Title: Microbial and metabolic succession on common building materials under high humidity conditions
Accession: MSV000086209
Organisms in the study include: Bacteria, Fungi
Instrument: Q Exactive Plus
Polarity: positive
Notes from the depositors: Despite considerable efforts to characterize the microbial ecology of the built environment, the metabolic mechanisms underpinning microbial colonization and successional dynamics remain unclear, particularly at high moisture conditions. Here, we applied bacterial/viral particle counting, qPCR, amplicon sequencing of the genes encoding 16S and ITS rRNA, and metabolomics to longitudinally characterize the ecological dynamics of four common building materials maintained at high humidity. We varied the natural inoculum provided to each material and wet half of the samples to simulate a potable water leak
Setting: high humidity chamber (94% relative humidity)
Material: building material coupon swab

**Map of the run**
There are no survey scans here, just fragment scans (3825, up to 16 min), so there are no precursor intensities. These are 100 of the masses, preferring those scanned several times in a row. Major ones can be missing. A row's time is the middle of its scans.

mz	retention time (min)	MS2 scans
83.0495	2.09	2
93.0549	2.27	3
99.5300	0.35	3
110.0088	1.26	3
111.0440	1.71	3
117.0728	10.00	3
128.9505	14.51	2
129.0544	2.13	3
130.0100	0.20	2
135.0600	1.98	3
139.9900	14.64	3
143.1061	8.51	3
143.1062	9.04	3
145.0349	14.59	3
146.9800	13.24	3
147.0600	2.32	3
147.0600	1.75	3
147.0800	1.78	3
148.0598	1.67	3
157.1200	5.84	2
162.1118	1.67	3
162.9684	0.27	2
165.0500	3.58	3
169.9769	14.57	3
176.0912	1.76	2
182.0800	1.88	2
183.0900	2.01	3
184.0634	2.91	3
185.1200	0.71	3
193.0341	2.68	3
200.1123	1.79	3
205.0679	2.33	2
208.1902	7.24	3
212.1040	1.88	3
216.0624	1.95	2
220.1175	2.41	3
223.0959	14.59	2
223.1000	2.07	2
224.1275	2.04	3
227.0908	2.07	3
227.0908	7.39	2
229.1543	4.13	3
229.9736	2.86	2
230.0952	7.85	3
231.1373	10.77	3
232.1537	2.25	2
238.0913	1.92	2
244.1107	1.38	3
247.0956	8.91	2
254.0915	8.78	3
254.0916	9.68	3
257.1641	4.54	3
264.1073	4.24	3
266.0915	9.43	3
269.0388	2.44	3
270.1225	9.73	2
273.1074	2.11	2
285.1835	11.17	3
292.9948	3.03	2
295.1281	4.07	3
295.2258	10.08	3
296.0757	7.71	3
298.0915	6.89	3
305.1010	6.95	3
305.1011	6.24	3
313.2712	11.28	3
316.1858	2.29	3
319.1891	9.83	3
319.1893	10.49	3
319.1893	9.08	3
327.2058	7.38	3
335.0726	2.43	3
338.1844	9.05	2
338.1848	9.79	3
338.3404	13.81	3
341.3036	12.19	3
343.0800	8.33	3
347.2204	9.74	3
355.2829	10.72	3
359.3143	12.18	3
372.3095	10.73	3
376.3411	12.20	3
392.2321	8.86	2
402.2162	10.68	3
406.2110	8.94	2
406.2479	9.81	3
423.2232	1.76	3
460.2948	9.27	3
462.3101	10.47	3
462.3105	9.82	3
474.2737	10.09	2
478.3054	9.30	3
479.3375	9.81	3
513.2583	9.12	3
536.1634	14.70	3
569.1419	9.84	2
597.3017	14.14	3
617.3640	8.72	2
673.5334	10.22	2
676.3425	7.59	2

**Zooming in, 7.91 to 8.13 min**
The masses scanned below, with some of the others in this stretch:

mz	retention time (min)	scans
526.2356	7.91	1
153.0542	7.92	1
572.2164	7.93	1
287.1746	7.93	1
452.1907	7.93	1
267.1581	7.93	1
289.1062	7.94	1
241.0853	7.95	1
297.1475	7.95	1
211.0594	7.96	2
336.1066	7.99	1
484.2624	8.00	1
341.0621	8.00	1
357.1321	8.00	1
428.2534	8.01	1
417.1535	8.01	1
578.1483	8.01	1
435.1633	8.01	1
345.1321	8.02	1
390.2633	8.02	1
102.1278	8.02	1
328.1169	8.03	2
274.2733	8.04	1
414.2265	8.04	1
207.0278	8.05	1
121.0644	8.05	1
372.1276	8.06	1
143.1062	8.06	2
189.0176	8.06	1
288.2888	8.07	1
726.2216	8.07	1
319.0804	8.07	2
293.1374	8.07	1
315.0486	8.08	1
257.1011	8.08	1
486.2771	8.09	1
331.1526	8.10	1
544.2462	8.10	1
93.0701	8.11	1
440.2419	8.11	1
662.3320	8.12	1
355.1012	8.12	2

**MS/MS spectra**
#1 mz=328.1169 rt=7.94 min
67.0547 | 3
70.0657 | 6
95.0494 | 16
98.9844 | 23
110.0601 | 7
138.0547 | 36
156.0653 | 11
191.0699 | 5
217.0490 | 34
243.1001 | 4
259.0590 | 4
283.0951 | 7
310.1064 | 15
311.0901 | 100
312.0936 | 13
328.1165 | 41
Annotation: Tentative composition C18H18NO5+. Estimated probability 0.58.
Annotated peaks:
  70.0657: C4H8N+
  95.0494: C6H7O+
  110.0601: C6H8NO+
  138.0547: C7H8NO2+
  156.0653: C7H10NO3+
  191.0699: C11H11O3+
  217.0490: C12H9O4+
  259.0590: C14H11O5+
  310.1064: C18H16NO4+
  311.0901: C18H15O5+
  328.1165: C18H18NO5+ (precursor)

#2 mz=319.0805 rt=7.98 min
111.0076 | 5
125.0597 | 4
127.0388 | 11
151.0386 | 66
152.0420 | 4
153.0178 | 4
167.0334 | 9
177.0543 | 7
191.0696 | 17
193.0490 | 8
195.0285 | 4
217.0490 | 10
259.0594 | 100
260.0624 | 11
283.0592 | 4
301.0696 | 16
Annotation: Putatively Octoketide 4b (C16H14O7, [M+H]+): Cc1cc(O)cc2c1C(=O)CC(O)(Cc1cc(=O)cc(O)o1)O2.
Annotated peaks:
  111.0076: C5H3O3+ (*c1cc(=O)cc(O)o1)
  125.0597: C7H9O2+
  127.0388: C6H7O3+ (*Cc1cc(=O)cc(O)o1)
  151.0386: C8H7O3+
  153.0178: C7H5O4+
  191.0696: C11H11O3+
  193.0490: C10H9O4+ (*C1(O)CC(=O)c2c(C)cc(O)cc2O1)
  195.0285: C9H7O5+
  217.0490: C12H9O4+
  259.0594: C14H11O5+
  301.0696: C16H13O6+

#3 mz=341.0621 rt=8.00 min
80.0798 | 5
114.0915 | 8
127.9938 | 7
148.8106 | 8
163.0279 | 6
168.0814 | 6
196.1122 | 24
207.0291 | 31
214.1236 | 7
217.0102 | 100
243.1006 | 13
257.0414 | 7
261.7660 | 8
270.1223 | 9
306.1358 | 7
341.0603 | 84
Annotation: Comes out with scan 2, and together they fit one molecule, C16H14O7, as [M+H]+ there and [M+Na]+ here. From this scan alone: By mass alone: 114.0915 C6H12NO+.

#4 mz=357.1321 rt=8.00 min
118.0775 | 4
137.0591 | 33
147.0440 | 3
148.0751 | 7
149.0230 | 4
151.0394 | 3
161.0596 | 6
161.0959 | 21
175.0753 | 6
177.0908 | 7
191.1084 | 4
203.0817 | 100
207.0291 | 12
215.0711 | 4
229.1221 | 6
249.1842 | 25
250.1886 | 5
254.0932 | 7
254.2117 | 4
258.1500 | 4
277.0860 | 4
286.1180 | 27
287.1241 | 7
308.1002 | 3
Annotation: Composition C20H21O6+; not identified further. A better scan would help confirm this. Some main peaks are unassigned, so the spectrum may be mixed.

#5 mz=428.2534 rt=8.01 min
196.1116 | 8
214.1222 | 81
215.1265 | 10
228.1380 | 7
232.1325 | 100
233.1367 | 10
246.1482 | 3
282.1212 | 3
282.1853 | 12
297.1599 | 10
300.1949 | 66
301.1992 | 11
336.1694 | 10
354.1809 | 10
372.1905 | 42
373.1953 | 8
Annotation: Likely formula C24H33N3O4 ([M+H]+, ion C24H34N3O4+). Estimated probability 0.98. Class: Carboxylic acids and derivatives.
Candidates for C24H33N3O4 [M+H]+, with the chance of each:
  8% C=CC(C)(C)c1[nH]c2c(CC(O)C(C)(C)O)cccc2c1CC1NC(=O)C(C)NC1=O
  5% Rubrumazine C, C=CC(C)(C)c1[nH]c2ccc(CC(O)C(C)(C)O)cc2c1CC1NC(=O)C(C)NC1=O
  87% something else
Annotated peaks:
  196.1116: C14H14N+
  214.1222: C14H16NO+
  228.1380: C15H18NO+
  232.1325: C14H18NO2+
  282.1853: C19H24NO+
  297.1599: C18H21N2O2+
  300.1949: C19H26NO2+
  354.1809: C20H24N3O3+
  372.1905: C20H26N3O4+

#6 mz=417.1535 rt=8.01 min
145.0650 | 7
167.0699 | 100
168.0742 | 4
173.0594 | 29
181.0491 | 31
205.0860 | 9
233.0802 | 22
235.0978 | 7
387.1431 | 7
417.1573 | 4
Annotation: Composition C22H25O8+; not identified further. Estimated probability 0.99. Class: Furanoid lignans.
Candidates for C22H26O9 [M+H-H2O]+, with the chance of each:
  34% Ciwujiatone, COc1cc(C(=O)C2COC(c3cc(OC)c(O)c(OC)c3)C2CO)cc(OC)c1O
  66% something else
Annotated peaks:
  145.0650: C10H9O+
  167.0699: C9H11O3+
  173.0594: C11H9O2+
  181.0491: C9H9O4+
  205.0860: C12H13O3+
  233.0802: C13H13O4+
  387.1431: C21H23O7+
  417.1573: C22H25O8+ (precursor)

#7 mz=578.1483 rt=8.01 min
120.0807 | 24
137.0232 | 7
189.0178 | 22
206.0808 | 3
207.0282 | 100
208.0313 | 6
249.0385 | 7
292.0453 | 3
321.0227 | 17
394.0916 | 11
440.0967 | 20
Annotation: Tentative composition C26H28NO14+. Estimated probability 0.83.
Annotated peaks:
  120.0807: C8H10N+
  137.0232: C7H5O3+
  207.0282: C10H7O5+
  249.0385: C12H9O6+
  321.0227: C14H9O9+
  394.0916: C21H16NO7+
  440.0967: C22H18NO9+

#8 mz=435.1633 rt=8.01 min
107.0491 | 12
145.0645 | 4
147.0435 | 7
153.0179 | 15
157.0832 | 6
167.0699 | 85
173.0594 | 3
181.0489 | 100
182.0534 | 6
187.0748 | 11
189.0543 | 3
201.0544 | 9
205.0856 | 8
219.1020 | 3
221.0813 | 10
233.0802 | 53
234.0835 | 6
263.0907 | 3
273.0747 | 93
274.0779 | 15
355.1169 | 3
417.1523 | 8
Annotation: Likely formula C22H26O9 ([M+H]+, ion C22H27O9+). Estimated probability 0.99. Class: Furanoid lignans.
Candidates for C22H26O9 [M+H]+, with the chance of each:
  43% Ciwujiatone, COc1cc(C(=O)C2COC(c3cc(OC)c(O)c(OC)c3)C2CO)cc(OC)c1O
  57% something else
Annotated peaks:
  107.0491: C7H7O+
  147.0435: C9H7O2+
  153.0179: C7H5O4+
  167.0699: C9H11O3+
  181.0489: C9H9O4+
  187.0748: C12H11O2+
  201.0544: C12H9O3+
  205.0856: C12H13O3+
  221.0813: C12H13O4+
  233.0802: C13H13O4+
  273.0747: C15H13O5+

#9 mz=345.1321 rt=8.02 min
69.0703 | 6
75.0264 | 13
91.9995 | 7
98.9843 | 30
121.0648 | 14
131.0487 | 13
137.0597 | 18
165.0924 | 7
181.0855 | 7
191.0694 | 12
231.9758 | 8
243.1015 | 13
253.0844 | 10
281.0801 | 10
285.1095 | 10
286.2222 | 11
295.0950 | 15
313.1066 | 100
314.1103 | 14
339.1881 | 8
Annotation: Likely formula C19H20O6 ([M+H]+, ion C19H21O6+). Estimated probability 0.73.
Annotated peaks:
  69.0703: C5H9+
  121.0648: C8H9O+
  131.0487: C9H7O+
  137.0597: C8H9O2+
  181.0855: C10H13O3+
  191.0694: C11H11O3+
  243.1015: C15H15O3+
  281.0801: C17H13O4+
  313.1066: C18H17O5+

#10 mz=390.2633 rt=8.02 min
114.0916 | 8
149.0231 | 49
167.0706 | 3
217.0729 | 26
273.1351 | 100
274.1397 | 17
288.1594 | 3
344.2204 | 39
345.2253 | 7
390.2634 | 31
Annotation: Tentative formulas, best first: C23H36NO4+, score 0.84. Assuming C23H36NO4+: fragment formulas: 344.2204 C21H30NO3+, 149.0231 C8H5O3+, 114.0916 C6H12NO+.

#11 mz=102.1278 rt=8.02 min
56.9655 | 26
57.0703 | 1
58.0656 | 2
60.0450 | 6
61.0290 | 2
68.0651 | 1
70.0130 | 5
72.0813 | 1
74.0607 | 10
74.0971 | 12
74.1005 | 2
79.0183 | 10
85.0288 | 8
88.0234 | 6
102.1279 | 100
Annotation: Tentative composition C6H16N+.

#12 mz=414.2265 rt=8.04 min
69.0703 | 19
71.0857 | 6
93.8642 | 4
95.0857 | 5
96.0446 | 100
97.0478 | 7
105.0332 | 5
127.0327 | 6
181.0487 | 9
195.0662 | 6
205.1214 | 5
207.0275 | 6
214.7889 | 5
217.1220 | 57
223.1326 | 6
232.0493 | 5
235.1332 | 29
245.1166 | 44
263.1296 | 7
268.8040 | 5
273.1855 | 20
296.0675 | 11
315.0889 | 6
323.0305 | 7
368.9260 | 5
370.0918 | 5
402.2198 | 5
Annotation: Tentative composition C24H32NO5+. Estimated probability 0.74.
Annotated peaks:
  69.0703: C5H9+
  71.0857: C5H11+
  95.0857: C7H11+
  96.0446: C5H6NO+
  105.0332: C7H5O+
  181.0487: C9H9O4+
  205.1214: C13H17O2+
  217.1220: C14H17O2+
  223.1326: C13H19O3+
  235.1332: C14H19O3+
  245.1166: C15H17O3+
  273.1855: C18H25O2+

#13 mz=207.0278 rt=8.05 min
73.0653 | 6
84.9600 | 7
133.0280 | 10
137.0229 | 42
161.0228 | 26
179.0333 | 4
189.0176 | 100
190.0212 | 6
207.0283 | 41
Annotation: Composition C10H7O5+; not identified further. Estimated probability 1.00.
Annotated peaks:
  133.0280: C8H5O2+
  137.0229: C7H5O3+
  161.0228: C9H5O3+
  179.0333: C9H7O4+
  207.0283: C10H7O5+ (precursor)

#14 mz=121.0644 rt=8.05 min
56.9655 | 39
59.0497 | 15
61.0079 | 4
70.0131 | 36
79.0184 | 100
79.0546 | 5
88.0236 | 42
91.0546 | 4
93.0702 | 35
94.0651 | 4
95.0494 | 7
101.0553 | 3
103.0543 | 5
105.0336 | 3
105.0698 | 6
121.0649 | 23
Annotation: Composition C8H9O+; not identified further. Estimated probability 0.97.
Annotated peaks:
  79.0184: C5H3O+
  79.0546: C6H7+
  91.0546: C7H7+
  93.0702: C7H9+
  95.0494: C6H7O+
  103.0543: C8H7+
  121.0649: C8H9O+ (precursor)

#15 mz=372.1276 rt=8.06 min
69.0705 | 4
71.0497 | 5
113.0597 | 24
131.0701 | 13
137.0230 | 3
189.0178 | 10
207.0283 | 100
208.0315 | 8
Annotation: Composition C16H22NO9+; not identified further. Estimated probability 1.00.
Annotated peaks:
  71.0497: C4H7O+
  113.0597: C6H9O2+
  131.0701: C6H11O3+
  207.0283: C10H7O5+

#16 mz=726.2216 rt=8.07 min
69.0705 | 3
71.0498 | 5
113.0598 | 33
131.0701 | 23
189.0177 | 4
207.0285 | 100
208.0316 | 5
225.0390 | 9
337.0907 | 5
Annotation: Tentative composition C32H40NO18+. Estimated probability 0.51.
Annotated peaks:
  71.0498: C4H7O+
  113.0598: C6H9O2+
  131.0701: C6H11O3+
  207.0285: C10H7O5+
  225.0390: C10H9O6+
  337.0907: C16H17O8+

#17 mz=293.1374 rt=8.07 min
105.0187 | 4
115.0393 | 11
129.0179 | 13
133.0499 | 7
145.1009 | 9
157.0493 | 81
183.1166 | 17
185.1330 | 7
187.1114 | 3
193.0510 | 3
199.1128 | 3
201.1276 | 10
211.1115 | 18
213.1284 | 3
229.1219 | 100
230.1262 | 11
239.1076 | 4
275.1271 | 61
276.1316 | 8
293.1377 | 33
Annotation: Likely formula C16H20O5 ([M+H]+, ion C16H21O5+). Estimated probability 0.90.
Candidates for C16H20O5 [M+H]+, with the chance of each:
  8% CC12CCCC3(C)C1C(C=C1COC(=O)CC13O)OC2=O
  4% CC1(C(=O)O)CCCC2(C)C3=CC(=O)OCC34OC4CC12
  3% Botryosphaerin F, CC12CCCC3(C)C4=CC(=O)OCC4C(O)C(OC1=O)C23
  85% something else
Annotated peaks:
  115.0393: C5H7O3+
  129.0179: C5H5O4+
  133.0499: C5H9O4+
  145.1009: C11H13+
  157.0493: C7H9O4+
  183.1166: C14H15+
  185.1330: C14H17+
  201.1276: C14H17O+
  211.1115: C15H15O+
  229.1219: C15H17O2+
  275.1271: C16H19O4+
  293.1377: C16H21O5+ (precursor)

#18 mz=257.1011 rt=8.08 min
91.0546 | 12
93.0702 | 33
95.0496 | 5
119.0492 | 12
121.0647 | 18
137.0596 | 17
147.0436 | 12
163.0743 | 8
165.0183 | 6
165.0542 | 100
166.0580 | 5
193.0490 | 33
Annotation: Likely formula C12H16O6 ([M+H]+, ion C12H17O6+). Estimated probability 0.96.
Annotated peaks:
  91.0546: C7H7+
  93.0702: C7H9+
  95.0496: C6H7O+
  119.0492: C8H7O+
  121.0647: C8H9O+
  137.0596: C8H9O2+
  147.0436: C9H7O2+
  163.0743: C10H11O2+
  165.0542: C9H9O3+
  193.0490: C10H9O4+

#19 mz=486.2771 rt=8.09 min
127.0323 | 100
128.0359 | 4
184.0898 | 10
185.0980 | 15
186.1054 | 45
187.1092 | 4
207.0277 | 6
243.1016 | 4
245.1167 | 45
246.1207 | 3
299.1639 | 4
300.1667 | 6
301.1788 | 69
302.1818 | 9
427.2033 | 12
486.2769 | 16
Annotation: Tentative formulas, best first: C27H40N3O3S+, score 0.17.

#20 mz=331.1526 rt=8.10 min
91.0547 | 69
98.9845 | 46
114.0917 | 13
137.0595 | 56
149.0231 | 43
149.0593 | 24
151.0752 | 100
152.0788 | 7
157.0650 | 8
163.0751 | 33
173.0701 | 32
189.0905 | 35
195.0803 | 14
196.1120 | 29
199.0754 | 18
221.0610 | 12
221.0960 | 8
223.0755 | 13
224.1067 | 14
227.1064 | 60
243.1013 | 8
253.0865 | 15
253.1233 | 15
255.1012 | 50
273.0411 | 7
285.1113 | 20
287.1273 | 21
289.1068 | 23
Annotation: Likely formula C19H22O5 ([M+H]+, ion C19H23O5+). Estimated probability 0.92.
Annotated peaks:
  91.0547: C7H7+
  137.0595: C8H9O2+
  149.0231: C8H5O3+
  149.0593: C9H9O2+
  151.0752: C9H11O2+
  157.0650: C11H9O+
  163.0751: C10H11O2+
  189.0905: C12H13O2+
  195.0803: C14H11O+
  199.0754: C13H11O2+
  221.0960: C16H13O+
  227.1064: C15H15O2+
  243.1013: C15H15O3+
  253.0865: C16H13O3+
  253.1233: C17H17O2+
  255.1012: C16H15O3+
  285.1113: C17H17O4+
  287.1273: C17H19O4+
  289.1068: C16H17O5+

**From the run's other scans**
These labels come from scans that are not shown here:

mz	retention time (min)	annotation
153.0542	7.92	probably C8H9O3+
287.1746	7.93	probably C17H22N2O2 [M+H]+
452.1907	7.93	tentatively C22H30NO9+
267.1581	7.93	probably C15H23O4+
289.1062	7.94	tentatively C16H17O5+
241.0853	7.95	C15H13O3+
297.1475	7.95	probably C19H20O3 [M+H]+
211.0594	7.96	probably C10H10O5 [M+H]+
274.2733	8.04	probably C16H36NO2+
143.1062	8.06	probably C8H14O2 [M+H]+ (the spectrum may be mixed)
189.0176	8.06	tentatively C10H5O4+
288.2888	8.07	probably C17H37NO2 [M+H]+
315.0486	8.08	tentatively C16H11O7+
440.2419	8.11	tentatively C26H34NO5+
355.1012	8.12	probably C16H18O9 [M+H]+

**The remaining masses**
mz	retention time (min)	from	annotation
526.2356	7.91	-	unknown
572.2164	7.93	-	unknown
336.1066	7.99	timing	probably [M+NH4]+ of the molecule that gives 319.0804 (putatively Octoketide 4b)
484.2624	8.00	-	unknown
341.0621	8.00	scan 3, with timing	probably [M+Na]+ of the molecule that gives 319.0804 (putatively Octoketide 4b)
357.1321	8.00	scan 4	probably C20H21O6+ (the spectrum may be mixed)
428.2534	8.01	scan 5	probably C24H33N3O4 [M+H]+
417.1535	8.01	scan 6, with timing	probably [M+H-H2O]+ of the molecule that gives 435.1633 (C22H26O9)
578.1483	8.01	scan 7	tentatively C26H28NO14+
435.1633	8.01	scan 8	probably C22H26O9 [M+H]+
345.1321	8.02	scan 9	probably C19H20O6 [M+H]+
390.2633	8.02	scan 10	unknown
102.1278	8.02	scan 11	tentatively C6H16N+
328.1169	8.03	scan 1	tentatively C18H18NO5+
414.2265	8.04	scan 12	tentatively C24H32NO5+
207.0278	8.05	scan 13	C10H7O5+
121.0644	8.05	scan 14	C8H9O+
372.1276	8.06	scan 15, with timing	probably [M+NH4]+ of the molecule that gives 355.1012 (C16H18O9)
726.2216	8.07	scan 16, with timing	probably [2M+NH4]+ of the molecule that gives 355.1012 (C16H18O9)
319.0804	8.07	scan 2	putatively Octoketide 4b, C16H14O7 [M+H]+
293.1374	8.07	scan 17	probably C16H20O5 [M+H]+
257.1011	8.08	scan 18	probably C12H16O6 [M+H]+
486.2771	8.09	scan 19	unknown
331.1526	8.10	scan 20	probably C19H22O5 [M+H]+
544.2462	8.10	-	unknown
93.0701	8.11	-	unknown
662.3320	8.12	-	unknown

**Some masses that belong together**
- At 8.01 min, 2 masses probably come from one molecule, C22H26O9: 435.1633 [M+H]+ and 417.1535 [M+H-H2O]+.
- At 8.07 min, 3 masses probably come from one molecule, putatively Octoketide 4b (C16H14O7): 319.0804 [M+H]+, 341.0621 [M+Na]+ and 336.1066 [M+NH4]+.
- At 8.12 min, 3 masses probably come from one molecule, C16H18O9: 355.1012 [M+H]+, 372.1276 [M+NH4]+ and 726.2216 [2M+NH4]+.